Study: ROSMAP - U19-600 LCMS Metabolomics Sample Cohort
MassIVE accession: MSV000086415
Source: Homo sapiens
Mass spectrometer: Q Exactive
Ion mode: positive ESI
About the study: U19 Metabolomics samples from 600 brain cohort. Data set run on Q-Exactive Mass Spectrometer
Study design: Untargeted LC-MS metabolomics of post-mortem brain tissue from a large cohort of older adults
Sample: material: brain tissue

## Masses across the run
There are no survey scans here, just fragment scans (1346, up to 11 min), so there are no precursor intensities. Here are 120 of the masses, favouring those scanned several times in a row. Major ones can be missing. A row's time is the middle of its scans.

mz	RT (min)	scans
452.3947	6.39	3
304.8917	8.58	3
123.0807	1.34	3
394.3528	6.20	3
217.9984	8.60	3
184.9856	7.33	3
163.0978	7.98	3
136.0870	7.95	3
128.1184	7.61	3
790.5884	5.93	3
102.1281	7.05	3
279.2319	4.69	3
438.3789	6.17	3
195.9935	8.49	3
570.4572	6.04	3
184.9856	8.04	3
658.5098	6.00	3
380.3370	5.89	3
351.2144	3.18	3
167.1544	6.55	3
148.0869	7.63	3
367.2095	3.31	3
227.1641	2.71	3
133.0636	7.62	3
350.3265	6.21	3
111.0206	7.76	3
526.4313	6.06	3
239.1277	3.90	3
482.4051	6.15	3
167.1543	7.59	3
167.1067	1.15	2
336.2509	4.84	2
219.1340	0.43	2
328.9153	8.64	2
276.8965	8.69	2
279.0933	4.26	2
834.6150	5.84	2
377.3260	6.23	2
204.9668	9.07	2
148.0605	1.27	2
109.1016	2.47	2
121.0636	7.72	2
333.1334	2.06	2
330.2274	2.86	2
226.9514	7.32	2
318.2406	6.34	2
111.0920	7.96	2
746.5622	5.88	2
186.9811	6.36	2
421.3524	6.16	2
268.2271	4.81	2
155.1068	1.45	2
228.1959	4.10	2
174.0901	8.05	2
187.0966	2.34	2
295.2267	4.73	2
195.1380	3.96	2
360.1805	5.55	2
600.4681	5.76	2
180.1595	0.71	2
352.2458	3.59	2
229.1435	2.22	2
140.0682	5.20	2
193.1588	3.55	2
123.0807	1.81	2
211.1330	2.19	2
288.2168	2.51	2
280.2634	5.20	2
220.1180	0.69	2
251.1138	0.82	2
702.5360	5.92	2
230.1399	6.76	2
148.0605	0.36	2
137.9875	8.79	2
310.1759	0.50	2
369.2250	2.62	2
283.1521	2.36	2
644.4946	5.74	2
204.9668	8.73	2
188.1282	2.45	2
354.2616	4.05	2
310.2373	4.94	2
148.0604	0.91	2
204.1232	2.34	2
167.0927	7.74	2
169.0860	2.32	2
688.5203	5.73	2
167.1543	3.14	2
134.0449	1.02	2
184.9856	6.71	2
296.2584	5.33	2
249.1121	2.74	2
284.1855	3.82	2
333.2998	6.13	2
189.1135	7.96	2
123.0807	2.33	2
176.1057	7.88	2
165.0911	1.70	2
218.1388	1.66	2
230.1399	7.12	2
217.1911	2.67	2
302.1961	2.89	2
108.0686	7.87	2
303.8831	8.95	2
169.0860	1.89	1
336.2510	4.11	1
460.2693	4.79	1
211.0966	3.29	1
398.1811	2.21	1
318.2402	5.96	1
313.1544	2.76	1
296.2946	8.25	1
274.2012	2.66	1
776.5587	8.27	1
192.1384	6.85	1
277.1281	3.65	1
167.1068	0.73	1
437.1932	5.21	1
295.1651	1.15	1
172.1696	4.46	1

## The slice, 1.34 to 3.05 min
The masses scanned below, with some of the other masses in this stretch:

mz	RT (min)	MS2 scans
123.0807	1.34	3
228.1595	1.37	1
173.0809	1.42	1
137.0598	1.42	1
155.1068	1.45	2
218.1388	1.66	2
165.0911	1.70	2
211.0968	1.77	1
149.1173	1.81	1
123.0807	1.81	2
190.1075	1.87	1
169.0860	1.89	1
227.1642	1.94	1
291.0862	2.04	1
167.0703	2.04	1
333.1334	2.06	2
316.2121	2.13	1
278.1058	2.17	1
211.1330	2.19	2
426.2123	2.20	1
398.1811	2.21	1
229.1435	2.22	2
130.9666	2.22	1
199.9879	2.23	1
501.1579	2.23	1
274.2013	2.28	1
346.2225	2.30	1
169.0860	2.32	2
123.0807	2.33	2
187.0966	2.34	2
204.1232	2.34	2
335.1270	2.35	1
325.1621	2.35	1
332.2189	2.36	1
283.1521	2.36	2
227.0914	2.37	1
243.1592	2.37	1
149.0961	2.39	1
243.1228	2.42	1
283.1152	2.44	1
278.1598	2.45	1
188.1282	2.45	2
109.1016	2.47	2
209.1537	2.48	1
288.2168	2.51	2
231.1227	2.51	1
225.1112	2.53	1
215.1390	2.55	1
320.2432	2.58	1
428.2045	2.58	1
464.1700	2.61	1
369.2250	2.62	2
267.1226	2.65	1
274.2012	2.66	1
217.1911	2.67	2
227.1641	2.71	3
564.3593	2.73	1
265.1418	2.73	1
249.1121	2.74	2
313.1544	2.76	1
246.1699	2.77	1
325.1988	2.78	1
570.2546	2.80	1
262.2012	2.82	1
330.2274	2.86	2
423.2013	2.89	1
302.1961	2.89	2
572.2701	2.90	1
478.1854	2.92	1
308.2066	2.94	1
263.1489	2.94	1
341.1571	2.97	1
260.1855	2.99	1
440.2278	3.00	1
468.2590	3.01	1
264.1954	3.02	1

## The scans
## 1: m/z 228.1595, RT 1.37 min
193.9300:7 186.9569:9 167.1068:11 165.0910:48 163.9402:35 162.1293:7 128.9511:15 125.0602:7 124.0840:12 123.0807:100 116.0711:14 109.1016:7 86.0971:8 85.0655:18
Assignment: Ion C12H22NO3+, likely [M+NH4]+ of C12H18O3; structure open. Estimated probability 0.72.
Annotated peaks: 85.0655: C5H9O+; 109.1016: C8H13+; 123.0807: C8H11O+; 125.0602: C7H9O2+; 165.0910: C10H13O2+; 167.1068: C10H15O2+ (C2H7NO lost)

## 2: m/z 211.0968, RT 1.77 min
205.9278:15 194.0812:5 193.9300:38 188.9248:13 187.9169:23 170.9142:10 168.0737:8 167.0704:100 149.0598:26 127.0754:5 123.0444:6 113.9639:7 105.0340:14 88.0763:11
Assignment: Tentative composition C11H15O4+. Estimated probability 0.70.
Annotated peaks: 105.0340: C7H5O+; 123.0444: C7H7O2+ (C4H8O2 lost); 127.0754: C7H11O2+ (C4H4O2 lost); 149.0598: C9H9O2+ (C2H6O2 lost); 167.0704: C9H11O3+ (C2H4O lost)

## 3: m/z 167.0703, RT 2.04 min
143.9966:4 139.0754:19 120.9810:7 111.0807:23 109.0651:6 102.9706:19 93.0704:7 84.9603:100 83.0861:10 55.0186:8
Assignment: Composition C9H11O3+; not identified further. Some main peaks are unassigned, so the spectrum may be mixed.

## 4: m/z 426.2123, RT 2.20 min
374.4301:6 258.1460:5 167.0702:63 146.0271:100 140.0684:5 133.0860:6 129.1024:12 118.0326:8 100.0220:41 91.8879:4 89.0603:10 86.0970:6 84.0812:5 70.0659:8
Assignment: Tentative composition C21H32NO8+. A better scan would help confirm this. Some main peaks are unassigned, so the spectrum may be mixed.

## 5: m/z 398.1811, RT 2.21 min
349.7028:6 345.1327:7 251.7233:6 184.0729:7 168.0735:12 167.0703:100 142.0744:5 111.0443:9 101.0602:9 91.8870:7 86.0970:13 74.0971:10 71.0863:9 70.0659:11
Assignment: Ion C19H28NO8+, likely [M+NH4]+ of C19H24O8; structure open. Estimated probability 0.71.
Annotated peaks: 71.0863: C5H11+; 101.0602: C5H9O2+; 111.0443: C6H7O2+; 167.0703: C9H11O3+
Candidates for C19H24O8 [M+NH4]+, with the chance of each: 0.07 1,2-bis(4-hydroxy-3,5-dimethoxyphenyl)propane-1,3-diol, COc1cc(C(O)C(CO)c2cc(OC)c(O)c(OC)c2)cc(OC)c1O; 0.04 COc1cc(CO)ccc1OC(CO)C(O)c1cc(OC)c(O)c(OC)c1; 0.89 other

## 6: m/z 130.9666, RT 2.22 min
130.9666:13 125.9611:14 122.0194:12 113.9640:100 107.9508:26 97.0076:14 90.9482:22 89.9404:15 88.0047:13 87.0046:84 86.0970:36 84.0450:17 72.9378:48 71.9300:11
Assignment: Probably not a sample metabolite as such: iron adduct ion, FeC2H5NO2+. Estimated probability 0.97.

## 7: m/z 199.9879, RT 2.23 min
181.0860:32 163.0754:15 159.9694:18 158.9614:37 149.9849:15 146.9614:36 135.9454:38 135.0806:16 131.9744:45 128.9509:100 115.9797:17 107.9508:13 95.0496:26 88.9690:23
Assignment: Reads as inorganic or metal-containing ion. Estimated probability 0.80.

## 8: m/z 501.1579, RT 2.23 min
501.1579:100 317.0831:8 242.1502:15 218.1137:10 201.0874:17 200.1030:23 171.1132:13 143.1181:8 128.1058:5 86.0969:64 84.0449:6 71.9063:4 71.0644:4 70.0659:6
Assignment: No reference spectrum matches. Formula: undetermined. By mass alone: 171.1132 C8H15N2O2+, 143.1181 C7H15N2O+, 86.0969 C5H12N+, 84.0449 C4H6NO+.

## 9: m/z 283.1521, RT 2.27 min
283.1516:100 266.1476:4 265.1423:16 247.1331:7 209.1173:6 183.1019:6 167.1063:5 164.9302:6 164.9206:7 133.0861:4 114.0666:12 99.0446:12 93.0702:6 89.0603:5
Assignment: Composition C13H24NaO5+; not identified further. A better scan would help confirm this.

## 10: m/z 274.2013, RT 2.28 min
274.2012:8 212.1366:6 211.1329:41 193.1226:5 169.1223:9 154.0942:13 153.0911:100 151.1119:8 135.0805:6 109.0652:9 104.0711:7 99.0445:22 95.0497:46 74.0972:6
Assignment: Tentative composition C14H28NO4+. Some main peaks are unassigned, so the spectrum may be mixed.

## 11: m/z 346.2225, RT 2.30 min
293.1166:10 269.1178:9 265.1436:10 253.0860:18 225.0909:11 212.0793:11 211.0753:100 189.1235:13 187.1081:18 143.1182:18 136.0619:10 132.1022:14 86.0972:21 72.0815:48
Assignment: Tentative composition C17H32NO6+. A better scan would help confirm this. Some main peaks are unassigned, so the spectrum may be mixed.

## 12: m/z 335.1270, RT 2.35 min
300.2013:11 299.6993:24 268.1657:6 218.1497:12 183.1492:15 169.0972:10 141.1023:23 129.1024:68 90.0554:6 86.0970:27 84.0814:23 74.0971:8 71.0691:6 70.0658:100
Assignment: Ion C13H23N2O6S+, likely [M+H]+ of C13H22N2O6S; structure open. A better scan would help confirm this. Estimated probability 0.77.
Annotated peaks: 70.0658: C4H8N+; 74.0971: C4H12N+; 84.0814: C5H10N+; 86.0970: C5H12N+; 90.0554: C3H8NO2+; 129.1024: C6H13N2O+; 141.1023: C7H13N2O+; 169.0972: C8H13N2O2+; 183.1492: C10H19N2O+

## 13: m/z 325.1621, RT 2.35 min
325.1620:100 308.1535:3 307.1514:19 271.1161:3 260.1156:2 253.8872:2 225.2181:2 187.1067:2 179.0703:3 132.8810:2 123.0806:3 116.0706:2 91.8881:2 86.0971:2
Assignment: Tentative composition C15H26NaO6+. A better scan would help confirm this. Estimated probability 0.84.
Annotated peaks: 123.0806: C8H11O+; 271.1161: C11H20NaO6+ (C4H6 lost); 307.1514: C15H24NaO5+ (H2O lost); 325.1620: C15H26NaO6+ precursor

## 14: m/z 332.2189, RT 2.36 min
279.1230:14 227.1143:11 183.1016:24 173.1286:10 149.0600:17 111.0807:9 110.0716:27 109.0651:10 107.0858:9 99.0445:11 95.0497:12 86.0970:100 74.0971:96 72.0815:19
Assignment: Tentative composition C15H30N3O5+. Estimated probability 0.79.
Annotated peaks: 72.0815: C4H10N+; 74.0971: C4H12N+; 86.0970: C5H12N+; 95.0497: C6H7O+; 99.0445: C5H7O2+; 107.0858: C8H11+; 109.0651: C7H9O+; 110.0716: C5H8N3+; 111.0807: C7H11O+; 149.0600: C9H9O2+; 173.1286: C8H17N2O2+; 183.1016: C10H15O3+

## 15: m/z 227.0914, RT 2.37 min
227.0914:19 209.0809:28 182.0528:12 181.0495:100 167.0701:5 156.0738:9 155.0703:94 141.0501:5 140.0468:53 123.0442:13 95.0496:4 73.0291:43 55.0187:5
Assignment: [M+H]+ of C11H14O5, probably COc1cc(C(=O)CCO)cc(OC)c1O. Estimated probability 0.73. Likely class: Organooxygen compounds.
Annotated peaks: 55.0187: C3H3O+; 73.0291: C3H5O2+; 95.0496: C6H7O+; 123.0442: C7H7O2+; 140.0468: C7H8O3+•; 155.0703: C8H11O3+ from *c1cc(OC)c(O)c(OC)c1; 167.0701: C9H11O3+ (C2H4O2 lost); 181.0495: C9H9O4+ (C2H6O lost); 209.0809: C11H13O4+ (H2O lost); 227.0914: C11H15O5+ precursor
Candidates for C11H14O5 [M+H]+, with the chance of each: 0.73 COc1cc(C(=O)CCO)cc(OC)c1O; 0.27 other

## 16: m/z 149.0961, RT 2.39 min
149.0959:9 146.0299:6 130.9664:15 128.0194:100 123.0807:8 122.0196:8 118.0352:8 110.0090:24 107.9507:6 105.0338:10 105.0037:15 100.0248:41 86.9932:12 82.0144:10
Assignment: Tentative composition C10H13O+. Some main peaks are unassigned, so the spectrum may be mixed.

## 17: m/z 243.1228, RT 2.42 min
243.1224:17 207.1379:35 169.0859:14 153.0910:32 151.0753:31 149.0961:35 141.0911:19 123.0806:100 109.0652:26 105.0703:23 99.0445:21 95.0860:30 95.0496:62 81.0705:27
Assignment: Ion C12H19O5+, likely [M+H]+ of C12H18O5; structure open. Estimated probability 0.86.
Annotated peaks: 81.0705: C6H9+; 95.0496: C6H7O+; 95.0860: C7H11+; 99.0445: C5H7O2+; 105.0703: C8H9+; 109.0652: C7H9O+; 123.0806: C8H11O+; 141.0911: C8H13O2+; 149.0961: C10H13O+ (C2H6O4 lost); 151.0753: C9H11O2+ (C3H8O3 lost); 153.0910: C9H13O2+ (C3H6O3 lost); 169.0859: C9H13O3+ (C3H6O2 lost); 243.1224: C12H19O5+ precursor

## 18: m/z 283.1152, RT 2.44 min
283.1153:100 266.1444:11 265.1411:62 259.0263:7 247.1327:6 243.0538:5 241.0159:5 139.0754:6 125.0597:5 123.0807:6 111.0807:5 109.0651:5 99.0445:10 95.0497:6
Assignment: Tentative composition C12H20NaO6+. Another ion of the same compound would help confirm this.

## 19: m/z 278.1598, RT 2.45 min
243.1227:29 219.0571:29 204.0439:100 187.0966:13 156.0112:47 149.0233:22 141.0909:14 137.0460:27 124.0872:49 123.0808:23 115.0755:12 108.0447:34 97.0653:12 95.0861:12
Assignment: Composition C12H24NO6+; not identified further. A better scan would help confirm this.

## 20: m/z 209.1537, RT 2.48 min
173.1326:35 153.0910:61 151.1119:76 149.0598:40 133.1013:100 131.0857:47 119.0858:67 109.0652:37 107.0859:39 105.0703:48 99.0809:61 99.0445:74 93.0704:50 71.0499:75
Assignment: Ion C13H21O2+, likely [M+H]+ of C13H20O2; structure open. Estimated probability 0.78.
Annotated peaks: 71.0499: C4H7O+; 93.0704: C7H9+; 99.0445: C5H7O2+; 99.0809: C6H11O+; 105.0703: C8H9+; 107.0859: C8H11+; 109.0652: C7H9O+; 119.0858: C9H11+ (C4H10O2 lost); 131.0857: C10H11+; 133.1013: C10H13+ (C3H8O2 lost); 151.1119: C10H15O+ (C3H6O lost); 153.0910: C9H13O2+ (C4H8 lost); 173.1326: C13H17+ (2 H2O lost)
Candidates for C13H20O2 [M+H]+, with the chance of each: 0.11 CC(=O)C=CC12OC1(C)CCCC2(C)C; 0.09 3,5,5-trimethyl-4-(3-oxobutyl)cyclohex-2-en-1-one, CC(=O)CCC1C(C)=CC(=O)CC1(C)C; 0.80 other

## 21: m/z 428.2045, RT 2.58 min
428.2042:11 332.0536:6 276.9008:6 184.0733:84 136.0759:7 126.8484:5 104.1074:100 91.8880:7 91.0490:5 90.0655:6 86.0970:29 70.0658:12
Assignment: Probably LPC 9:1;O2, C17H34NO9P, as [M+H]+. Estimated probability 0.85.
Annotated peaks: 70.0658: C4H8N+; 86.0970: C5H12N+; 104.1074: C5H14NO+; 136.0759: C8H10NO+; 184.0733: C5H15NO4P+; 428.2042: C17H35NO9P+ precursor

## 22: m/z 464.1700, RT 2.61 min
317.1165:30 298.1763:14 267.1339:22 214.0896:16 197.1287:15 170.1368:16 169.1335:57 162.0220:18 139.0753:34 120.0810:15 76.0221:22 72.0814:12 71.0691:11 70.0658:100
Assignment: Ion C18H30N3O9S+, likely [M+H]+ of C18H29N3O9S; structure open. Estimated probability 0.87. Likely class: Carboxylic acids and derivatives. A better scan would help confirm this.
Annotated peaks: 70.0658: C4H8N+; 72.0814: C4H10N+; 76.0221: C2H6NS+; 120.0810: C8H10N+; 139.0753: C8H11O2+; 162.0220: C5H8NO3S+; 169.1335: C9H17N2O+; 197.1287: C10H17N2O2+; 214.0896: C10H16NO2S+; 267.1339: C13H19N2O4+; 298.1763: C14H24N3O4+; 317.1165: C13H21N2O5S+

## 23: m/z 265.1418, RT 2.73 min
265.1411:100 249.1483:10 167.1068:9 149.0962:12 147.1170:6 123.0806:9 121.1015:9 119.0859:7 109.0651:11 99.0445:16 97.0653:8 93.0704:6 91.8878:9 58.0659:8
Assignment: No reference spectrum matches. Formula: undetermined. By mass alone: 149.0962 C10H13O+, 147.1170 C11H15+, 123.0806 C8H11O+, 121.1015 C9H13+, 109.0651 C7H9O+, 99.0445 C5H7O2+, 97.0653 C6H9O+, 93.0704 C7H9+.

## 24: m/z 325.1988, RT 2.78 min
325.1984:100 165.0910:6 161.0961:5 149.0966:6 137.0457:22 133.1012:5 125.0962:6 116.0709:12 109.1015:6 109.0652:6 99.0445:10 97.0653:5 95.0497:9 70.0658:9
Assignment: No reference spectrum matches. Formula: undetermined. By mass alone: 137.0457 C5H5N4O+, 133.1012 C10H13+, 125.0962 C8H13O+, 116.0709 C5H10NO2+, 109.1015 C8H13+, 109.0652 C7H9O+, 99.0445 C5H7O2+, 97.0653 C6H9O+, 95.0497 C6H7O+.

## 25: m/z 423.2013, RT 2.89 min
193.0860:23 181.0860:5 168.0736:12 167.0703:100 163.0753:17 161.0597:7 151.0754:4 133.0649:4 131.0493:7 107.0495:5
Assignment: [M+H]+ of C22H30O8; best candidate, uncertain: 5,5'-Dimethoxysecoisolariciresinol, COc1cc(CC(CO)C(CO)Cc2cc(OC)c(O)c(OC)c2)cc(OC)c1O. Estimated probability 0.56. Likely class: Dibenzylbutane lignans.
Annotated peaks: 107.0495: C7H7O+; 131.0493: C9H7O+; 133.0649: C9H9O+; 151.0754: C9H11O2+; 161.0597: C10H9O2+; 163.0753: C10H11O2+; 167.0703: C9H11O3+; 181.0860: C10H13O3+; 193.0860: C11H13O3+
Candidates for C22H30O8 [M+H]+, with the chance of each: 0.56 5,5'-Dimethoxysecoisolariciresinol, COc1cc(CC(CO)C(CO)Cc2cc(OC)c(O)c(OC)c2)cc(OC)c1O; 0.04 COc1cc(CC(O)C(O)CC(O)CCc2cc(OC)c(O)c(OC)c2)ccc1O; 0.40 other

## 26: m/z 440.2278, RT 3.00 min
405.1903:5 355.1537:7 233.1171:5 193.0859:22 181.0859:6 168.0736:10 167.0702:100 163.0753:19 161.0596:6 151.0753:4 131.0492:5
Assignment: [M+NH4]+ of C22H30O8; best candidate, uncertain: 5,5'-Dimethoxysecoisolariciresinol, COc1cc(CC(CO)C(CO)Cc2cc(OC)c(O)c(OC)c2)cc(OC)c1O. Estimated probability 0.54. Likely class: Dibenzylbutane lignans.
Annotated peaks: 131.0492: C9H7O+; 151.0753: C9H11O2+; 161.0596: C10H9O2+; 163.0753: C10H11O2+; 167.0702: C9H11O3+; 181.0859: C10H13O3+; 193.0859: C11H13O3+; 233.1171: C14H17O3+; 355.1537: C21H23O5+; 405.1903: C22H29O7+ (H2O + NH3 lost)
Candidates for C22H30O8 [M+NH4]+, with the chance of each: 0.54 5,5'-Dimethoxysecoisolariciresinol, COc1cc(CC(CO)C(CO)Cc2cc(OC)c(O)c(OC)c2)cc(OC)c1O; 0.46 other

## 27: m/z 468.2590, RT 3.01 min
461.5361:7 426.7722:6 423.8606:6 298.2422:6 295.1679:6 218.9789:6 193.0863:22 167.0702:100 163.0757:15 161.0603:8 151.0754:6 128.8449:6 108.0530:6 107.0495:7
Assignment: Ion C24H38NO8+, likely [M+NH4]+ of C24H34O8; structure open. Estimated probability 0.89.
Annotated peaks: 107.0495: C7H7O+; 151.0754: C9H11O2+; 161.0603: C10H9O2+; 163.0757: C10H11O2+; 167.0702: C9H11O3+; 193.0863: C11H13O3+
Candidates for C24H34O8 [M+NH4]+, with the chance of each: 0.09 COCC(Cc1cc(OC)c(O)c(OC)c1)C(COC)Cc1cc(OC)c(O)c(OC)c1 (in silico); 0.06 COc1cc(CC(CCO)C(O)CC(O)CCc2cc(OC)c(O)c(OC)c2)ccc1O; 0.85 other

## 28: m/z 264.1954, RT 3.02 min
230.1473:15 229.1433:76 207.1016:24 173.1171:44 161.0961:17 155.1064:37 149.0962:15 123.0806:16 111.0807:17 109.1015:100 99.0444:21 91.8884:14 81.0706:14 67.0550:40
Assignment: Composition C16H26NO2+; not identified further. A better scan would help confirm this. Estimated probability 0.96.
Annotated peaks: 67.0550: C5H7+; 81.0706: C6H9+; 99.0444: C5H7O2+; 109.1015: C8H13+; 111.0807: C7H11O+; 123.0806: C8H11O+; 149.0962: C10H13O+; 155.1064: C9H15O2+; 161.0961: C11H13O+

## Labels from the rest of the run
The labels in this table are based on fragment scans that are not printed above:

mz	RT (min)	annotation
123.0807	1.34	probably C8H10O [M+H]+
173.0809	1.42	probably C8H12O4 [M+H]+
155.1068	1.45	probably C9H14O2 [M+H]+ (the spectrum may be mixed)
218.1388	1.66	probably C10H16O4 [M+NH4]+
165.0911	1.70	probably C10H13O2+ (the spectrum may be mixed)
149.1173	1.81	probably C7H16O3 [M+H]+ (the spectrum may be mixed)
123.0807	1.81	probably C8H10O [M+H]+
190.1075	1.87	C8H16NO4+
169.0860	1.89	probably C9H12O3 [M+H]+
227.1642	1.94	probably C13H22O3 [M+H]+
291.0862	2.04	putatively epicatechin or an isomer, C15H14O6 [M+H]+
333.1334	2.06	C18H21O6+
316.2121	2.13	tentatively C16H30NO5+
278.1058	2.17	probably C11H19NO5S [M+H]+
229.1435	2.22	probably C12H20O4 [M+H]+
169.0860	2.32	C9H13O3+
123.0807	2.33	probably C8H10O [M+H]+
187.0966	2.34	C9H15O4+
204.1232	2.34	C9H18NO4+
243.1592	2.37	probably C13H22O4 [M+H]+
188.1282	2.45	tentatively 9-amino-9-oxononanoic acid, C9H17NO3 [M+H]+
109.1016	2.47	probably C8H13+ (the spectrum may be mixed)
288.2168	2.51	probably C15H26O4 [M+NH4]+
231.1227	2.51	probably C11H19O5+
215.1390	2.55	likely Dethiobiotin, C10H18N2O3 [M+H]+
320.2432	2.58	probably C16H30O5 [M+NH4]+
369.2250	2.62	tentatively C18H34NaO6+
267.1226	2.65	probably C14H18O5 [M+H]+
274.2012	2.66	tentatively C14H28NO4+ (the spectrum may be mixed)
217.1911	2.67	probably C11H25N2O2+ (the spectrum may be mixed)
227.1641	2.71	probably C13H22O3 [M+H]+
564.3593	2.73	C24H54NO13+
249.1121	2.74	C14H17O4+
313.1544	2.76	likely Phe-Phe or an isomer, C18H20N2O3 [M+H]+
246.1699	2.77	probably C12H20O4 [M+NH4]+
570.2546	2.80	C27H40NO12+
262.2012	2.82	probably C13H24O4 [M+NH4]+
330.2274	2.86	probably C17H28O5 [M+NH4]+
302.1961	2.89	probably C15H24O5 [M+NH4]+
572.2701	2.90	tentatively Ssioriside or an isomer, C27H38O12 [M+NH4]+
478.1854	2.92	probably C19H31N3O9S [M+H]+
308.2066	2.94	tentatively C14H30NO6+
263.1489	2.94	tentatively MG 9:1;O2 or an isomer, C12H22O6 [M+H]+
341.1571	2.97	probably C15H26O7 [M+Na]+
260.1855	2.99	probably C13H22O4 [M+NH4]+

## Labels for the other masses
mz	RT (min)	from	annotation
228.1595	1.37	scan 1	probably C12H18O3 [M+NH4]+
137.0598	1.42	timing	probably [M+H-2H2O]+ of the molecule that gives 173.0809 (C8H12O4)
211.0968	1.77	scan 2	tentatively C11H15O4+
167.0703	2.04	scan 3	probably C9H11O3+ (the spectrum may be mixed)
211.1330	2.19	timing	probably [M+H-H2O]+ of the molecule that gives 229.1435 (C12H20O4)
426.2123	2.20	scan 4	tentatively C21H32NO8+ (the spectrum may be mixed)
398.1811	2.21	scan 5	probably C19H24O8 [M+NH4]+
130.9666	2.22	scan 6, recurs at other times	probably an iron adduct ion (perhaps background, or a peak's tail)
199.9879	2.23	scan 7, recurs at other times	probably an inorganic or metal-containing ion (perhaps background, or a peak's tail)
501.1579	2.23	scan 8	unlabelled
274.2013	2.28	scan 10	tentatively C14H28NO4+ (the spectrum may be mixed)
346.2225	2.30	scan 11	tentatively C17H32NO6+ (the spectrum may be mixed)
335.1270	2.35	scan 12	probably C13H22N2O6S [M+H]+
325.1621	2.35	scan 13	tentatively C15H26NaO6+
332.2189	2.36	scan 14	tentatively C15H30N3O5+
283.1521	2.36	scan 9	probably C13H24NaO5+
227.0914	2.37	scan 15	likely COc1cc(C(=O)CCO)cc(OC)c1O, C11H14O5 [M+H]+
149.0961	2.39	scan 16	tentatively C10H13O+ (the spectrum may be mixed)
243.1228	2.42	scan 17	probably C12H18O5 [M+H]+
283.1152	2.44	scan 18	tentatively C12H20NaO6+
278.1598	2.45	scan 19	probably C12H24NO6+
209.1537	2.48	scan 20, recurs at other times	probably C13H20O2 [M+H]+ (perhaps background, or a peak's tail)
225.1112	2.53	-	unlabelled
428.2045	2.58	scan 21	likely LPC 9:1;O2, C17H34NO9P [M+H]+
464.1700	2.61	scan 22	probably C18H29N3O9S [M+H]+
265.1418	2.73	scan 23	unlabelled
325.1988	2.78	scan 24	unlabelled
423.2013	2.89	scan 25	tentatively 5,5'-Dimethoxysecoisolariciresinol, C22H30O8 [M+H]+
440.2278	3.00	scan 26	tentatively 5,5'-Dimethoxysecoisolariciresinol, C22H30O8 [M+NH4]+
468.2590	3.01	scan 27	probably C24H34O8 [M+NH4]+
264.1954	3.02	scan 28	probably C16H26NO2+

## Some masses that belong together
- At 1.42 min, 2 masses probably come from one molecule, C8H12O4: 173.0809 [M+H]+ and 137.0598 [M+H-2H2O]+.
- At 2.22 min, 2 masses probably come from one molecule, C12H20O4: 229.1435 [M+H]+ and 211.1330 [M+H-H2O]+.